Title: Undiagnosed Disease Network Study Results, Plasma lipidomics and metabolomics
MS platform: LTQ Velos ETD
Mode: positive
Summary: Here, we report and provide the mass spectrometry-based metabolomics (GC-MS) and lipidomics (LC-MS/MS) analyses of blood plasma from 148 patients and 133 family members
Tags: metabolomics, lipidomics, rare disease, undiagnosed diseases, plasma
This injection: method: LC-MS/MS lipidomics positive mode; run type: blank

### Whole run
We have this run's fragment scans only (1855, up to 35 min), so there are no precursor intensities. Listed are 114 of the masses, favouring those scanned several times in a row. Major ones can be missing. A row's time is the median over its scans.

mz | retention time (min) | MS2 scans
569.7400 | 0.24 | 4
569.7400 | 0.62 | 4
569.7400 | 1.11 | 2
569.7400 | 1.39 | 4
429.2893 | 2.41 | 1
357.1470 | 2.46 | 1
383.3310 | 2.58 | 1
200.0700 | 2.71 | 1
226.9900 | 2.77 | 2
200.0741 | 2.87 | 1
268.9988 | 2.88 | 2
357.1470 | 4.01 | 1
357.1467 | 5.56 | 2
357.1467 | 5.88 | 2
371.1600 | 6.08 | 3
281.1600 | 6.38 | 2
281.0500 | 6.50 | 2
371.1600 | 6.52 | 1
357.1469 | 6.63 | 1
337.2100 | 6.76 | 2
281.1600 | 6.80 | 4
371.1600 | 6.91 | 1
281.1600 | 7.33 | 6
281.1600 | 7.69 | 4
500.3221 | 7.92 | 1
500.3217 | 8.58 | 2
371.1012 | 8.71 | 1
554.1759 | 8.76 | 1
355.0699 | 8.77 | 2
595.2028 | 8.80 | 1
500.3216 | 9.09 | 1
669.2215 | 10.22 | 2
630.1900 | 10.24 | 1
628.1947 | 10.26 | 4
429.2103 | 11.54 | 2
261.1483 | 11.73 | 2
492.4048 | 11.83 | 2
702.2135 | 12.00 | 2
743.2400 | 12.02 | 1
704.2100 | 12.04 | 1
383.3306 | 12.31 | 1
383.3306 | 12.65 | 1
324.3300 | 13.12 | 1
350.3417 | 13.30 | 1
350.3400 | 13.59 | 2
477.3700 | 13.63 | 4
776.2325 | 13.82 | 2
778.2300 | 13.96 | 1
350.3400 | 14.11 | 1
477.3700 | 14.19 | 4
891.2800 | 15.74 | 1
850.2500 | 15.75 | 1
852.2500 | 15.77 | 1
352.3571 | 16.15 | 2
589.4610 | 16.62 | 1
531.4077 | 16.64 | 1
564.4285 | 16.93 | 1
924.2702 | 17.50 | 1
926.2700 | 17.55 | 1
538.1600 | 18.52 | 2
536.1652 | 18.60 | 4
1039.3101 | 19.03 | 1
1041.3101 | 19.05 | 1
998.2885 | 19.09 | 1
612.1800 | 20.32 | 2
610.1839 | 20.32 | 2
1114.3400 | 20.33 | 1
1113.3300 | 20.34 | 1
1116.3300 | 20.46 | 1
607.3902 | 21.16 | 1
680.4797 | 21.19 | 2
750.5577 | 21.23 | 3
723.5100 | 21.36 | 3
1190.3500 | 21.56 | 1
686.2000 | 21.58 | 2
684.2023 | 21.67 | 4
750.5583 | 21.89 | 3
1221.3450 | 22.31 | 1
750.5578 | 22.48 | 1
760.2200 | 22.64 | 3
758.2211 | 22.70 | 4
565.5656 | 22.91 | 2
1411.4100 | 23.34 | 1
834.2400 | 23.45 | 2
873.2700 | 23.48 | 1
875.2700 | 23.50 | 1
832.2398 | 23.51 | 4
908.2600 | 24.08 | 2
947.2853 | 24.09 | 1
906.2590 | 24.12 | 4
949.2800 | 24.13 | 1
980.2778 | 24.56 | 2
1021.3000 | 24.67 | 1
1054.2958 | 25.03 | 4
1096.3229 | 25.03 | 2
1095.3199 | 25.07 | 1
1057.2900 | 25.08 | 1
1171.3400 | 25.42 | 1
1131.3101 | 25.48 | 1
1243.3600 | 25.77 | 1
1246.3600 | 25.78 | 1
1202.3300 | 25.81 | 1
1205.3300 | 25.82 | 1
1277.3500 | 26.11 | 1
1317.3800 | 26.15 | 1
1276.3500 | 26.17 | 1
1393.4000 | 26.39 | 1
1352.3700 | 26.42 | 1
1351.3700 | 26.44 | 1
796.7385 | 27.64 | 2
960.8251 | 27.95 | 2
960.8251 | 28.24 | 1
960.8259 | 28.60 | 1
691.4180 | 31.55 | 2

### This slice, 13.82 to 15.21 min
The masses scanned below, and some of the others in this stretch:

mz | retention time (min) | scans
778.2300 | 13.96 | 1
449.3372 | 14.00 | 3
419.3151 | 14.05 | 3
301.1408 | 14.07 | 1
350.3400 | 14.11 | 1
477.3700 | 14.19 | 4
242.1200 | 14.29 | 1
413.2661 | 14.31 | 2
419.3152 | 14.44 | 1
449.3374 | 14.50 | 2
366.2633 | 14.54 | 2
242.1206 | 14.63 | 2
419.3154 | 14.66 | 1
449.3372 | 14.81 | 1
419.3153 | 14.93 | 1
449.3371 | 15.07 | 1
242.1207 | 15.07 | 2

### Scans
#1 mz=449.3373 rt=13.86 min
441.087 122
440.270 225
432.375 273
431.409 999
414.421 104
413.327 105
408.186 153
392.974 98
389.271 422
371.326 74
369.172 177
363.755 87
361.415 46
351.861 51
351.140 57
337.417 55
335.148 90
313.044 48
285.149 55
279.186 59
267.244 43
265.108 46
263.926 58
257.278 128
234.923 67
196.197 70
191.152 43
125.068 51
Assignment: Ion formula probably C26H45N2O4+. A better scan would help confirm this. Some main peaks are unassigned, so the spectrum may be mixed.

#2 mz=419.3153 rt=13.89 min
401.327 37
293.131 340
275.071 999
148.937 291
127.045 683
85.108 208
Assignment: Ion formula C26H43O4+; adduct and structure open. A better scan would help confirm this. Some main peaks are unassigned, so the spectrum may be mixed.

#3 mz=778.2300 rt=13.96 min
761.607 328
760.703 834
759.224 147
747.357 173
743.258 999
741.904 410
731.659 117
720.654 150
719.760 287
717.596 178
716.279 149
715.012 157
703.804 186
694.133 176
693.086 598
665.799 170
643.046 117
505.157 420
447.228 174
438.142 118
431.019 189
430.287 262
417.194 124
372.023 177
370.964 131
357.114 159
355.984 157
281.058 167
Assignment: Reads as siloxane background ion. A better scan would help confirm this.

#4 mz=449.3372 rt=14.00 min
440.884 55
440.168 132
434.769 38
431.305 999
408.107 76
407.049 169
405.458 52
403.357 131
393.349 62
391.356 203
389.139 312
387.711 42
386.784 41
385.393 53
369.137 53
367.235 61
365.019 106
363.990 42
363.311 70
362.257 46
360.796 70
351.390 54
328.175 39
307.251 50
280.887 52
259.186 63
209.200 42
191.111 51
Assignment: Ion formula probably C26H45N2O4+. A better scan would help confirm this.

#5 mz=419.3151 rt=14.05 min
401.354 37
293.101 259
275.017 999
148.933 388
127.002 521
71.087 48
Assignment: Ion formula probably C26H43O4+. Some main peaks are unassigned, so the spectrum may be mixed.

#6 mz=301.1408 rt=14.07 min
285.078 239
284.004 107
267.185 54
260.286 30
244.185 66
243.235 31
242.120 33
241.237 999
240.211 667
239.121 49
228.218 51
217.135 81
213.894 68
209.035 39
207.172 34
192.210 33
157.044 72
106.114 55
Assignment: Ion formula C16H22NaO4+; adduct and structure open. This ion alone may not settle the call. Some main peaks are unassigned, so the spectrum may be mixed.

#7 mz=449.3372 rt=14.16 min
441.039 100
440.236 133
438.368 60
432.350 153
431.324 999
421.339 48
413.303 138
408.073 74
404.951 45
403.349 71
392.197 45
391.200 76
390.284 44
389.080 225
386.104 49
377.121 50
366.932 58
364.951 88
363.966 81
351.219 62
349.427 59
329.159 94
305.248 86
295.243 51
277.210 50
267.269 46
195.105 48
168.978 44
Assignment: Ion formula probably C26H45N2O4+.
Peaks: m/z 431.324 C26H43N2O3+ (loss of H2O) | m/z 305.248 C20H33O2+ | m/z 267.269 C18H35O+

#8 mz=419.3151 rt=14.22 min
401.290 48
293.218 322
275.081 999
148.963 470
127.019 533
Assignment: Ion formula probably C26H43O4+. Some main peaks are unassigned, so the spectrum may be mixed.

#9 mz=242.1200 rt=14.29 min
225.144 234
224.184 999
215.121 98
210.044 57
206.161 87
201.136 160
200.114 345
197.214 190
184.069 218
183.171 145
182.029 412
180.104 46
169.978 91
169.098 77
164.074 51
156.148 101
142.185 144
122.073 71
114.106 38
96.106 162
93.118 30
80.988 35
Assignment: Ion formula probably C12H20NO2S+. A better scan would help confirm this. Some main peaks are unassigned, so the spectrum may be mixed.

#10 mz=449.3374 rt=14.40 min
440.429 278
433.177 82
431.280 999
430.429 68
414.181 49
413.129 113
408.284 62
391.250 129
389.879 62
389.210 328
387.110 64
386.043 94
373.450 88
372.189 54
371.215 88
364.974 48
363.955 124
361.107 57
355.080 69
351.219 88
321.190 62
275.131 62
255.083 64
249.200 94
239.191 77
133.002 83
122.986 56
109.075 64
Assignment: Ion formula probably C26H45N2O4+. A better scan would help confirm this. Some main peaks are unassigned, so the spectrum may be mixed.

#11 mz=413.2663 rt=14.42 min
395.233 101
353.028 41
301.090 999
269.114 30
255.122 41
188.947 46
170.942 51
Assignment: Ion formula probably C24H38NaO4+. This ion alone may not settle the call. Some main peaks are unassigned, so the spectrum may be mixed.

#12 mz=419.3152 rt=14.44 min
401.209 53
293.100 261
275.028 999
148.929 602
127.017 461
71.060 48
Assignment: Ion formula probably C26H43O4+. A better scan would help confirm this. Some main peaks are unassigned, so the spectrum may be mixed.

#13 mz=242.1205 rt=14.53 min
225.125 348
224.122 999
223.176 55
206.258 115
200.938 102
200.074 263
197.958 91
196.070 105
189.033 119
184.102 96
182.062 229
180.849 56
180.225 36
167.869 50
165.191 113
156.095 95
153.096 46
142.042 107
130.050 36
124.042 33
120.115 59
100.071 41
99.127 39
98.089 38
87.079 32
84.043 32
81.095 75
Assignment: Ion formula probably C12H20NO2S+. A better scan would help confirm this. Some main peaks are unassigned, so the spectrum may be mixed.

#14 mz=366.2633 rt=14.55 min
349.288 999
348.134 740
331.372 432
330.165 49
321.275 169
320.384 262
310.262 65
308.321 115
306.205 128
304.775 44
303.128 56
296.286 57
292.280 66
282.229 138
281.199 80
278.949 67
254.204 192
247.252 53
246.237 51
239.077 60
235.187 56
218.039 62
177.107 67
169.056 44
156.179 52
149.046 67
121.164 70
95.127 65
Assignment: Ion formula probably C21H36NO4+. Some main peaks are unassigned, so the spectrum may be mixed.

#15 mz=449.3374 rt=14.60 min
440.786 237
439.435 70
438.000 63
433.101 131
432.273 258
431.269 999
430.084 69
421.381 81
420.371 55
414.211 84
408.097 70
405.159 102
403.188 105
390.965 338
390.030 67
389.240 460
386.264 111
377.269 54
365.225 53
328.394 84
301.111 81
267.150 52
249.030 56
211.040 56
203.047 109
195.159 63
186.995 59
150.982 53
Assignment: Ion formula probably C26H45N2O4+. A better scan would help confirm this. Some main peaks are unassigned, so the spectrum may be mixed.

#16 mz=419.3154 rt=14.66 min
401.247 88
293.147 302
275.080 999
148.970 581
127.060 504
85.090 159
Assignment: Ion formula probably C26H43O4+. A better scan would help confirm this. Some main peaks are unassigned, so the spectrum may be mixed.

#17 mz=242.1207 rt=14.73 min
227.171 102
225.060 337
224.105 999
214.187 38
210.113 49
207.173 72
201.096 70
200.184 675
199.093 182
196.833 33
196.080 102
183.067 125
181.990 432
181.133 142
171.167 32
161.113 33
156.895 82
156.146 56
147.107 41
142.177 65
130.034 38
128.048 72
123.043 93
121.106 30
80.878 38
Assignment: Ion formula probably C12H20NO2S+. A better scan would help confirm this. Some main peaks are unassigned, so the spectrum may be mixed.

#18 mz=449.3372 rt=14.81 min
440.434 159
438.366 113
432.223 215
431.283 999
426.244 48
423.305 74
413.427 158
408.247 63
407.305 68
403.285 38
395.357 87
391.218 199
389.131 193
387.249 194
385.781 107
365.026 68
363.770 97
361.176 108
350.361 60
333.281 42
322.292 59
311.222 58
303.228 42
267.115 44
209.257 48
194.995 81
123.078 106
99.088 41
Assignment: Ion formula probably C26H45N2O4+. A better scan would help confirm this. Some main peaks are unassigned, so the spectrum may be mixed.

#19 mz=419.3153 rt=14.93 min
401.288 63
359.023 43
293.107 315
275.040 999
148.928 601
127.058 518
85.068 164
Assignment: Ion formula C26H43O4+; adduct and structure open. A better scan would help confirm this. Some main peaks are unassigned, so the spectrum may be mixed.

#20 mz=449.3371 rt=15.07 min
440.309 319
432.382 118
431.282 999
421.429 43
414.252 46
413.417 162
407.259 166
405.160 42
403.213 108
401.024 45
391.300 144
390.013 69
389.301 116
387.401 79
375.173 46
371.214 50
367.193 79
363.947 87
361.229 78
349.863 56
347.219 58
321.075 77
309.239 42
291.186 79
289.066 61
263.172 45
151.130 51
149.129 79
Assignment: Ion formula probably C26H45N2O4+. A better scan would help confirm this. Some main peaks are unassigned, so the spectrum may be mixed.

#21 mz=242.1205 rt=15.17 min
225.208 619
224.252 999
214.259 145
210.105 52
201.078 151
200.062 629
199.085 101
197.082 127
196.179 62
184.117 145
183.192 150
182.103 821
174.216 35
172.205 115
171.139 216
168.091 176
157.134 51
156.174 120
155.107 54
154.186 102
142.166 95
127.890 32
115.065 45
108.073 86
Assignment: Unknown.

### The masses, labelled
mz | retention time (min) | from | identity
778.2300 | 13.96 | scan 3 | probably a siloxane background ion
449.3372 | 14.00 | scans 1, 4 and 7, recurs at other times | tentatively C26H45N2O4+ (the spectrum may be mixed) (perhaps background, or a peak's tail)
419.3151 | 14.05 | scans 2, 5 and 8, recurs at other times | probably C26H43O4+ (the spectrum may be mixed) (perhaps background, or a peak's tail)
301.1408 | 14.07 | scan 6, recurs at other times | probably C16H22NaO4+ (the spectrum may be mixed) (perhaps background, or a peak's tail)
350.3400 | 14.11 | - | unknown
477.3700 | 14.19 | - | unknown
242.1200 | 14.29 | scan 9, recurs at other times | tentatively C12H20NO2S+ (the spectrum may be mixed) (perhaps background, or a peak's tail)
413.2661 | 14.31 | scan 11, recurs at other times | tentatively C24H38NaO4+ (the spectrum may be mixed) (perhaps background, or a peak's tail)
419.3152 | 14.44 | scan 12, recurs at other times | tentatively C26H43O4+ (the spectrum may be mixed) (perhaps background, or a peak's tail)
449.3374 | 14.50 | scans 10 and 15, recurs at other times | tentatively C26H45N2O4+ (the spectrum may be mixed) (perhaps background, or a peak's tail)
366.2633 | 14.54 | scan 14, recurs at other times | tentatively C21H36NO4+ (the spectrum may be mixed) (perhaps background, or a peak's tail)
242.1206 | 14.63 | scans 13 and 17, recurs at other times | tentatively C12H20NO2S+ (the spectrum may be mixed) (perhaps background, or a peak's tail)
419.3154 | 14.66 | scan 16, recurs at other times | tentatively C26H43O4+ (the spectrum may be mixed) (perhaps background, or a peak's tail)
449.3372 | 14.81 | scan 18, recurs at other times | tentatively C26H45N2O4+ (the spectrum may be mixed) (perhaps background, or a peak's tail)
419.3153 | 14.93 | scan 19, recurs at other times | probably C26H43O4+ (the spectrum may be mixed) (perhaps background, or a peak's tail)
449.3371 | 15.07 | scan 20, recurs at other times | tentatively C26H45N2O4+ (the spectrum may be mixed) (perhaps background, or a peak's tail)
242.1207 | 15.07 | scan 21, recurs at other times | unknown (perhaps background, or a peak's tail)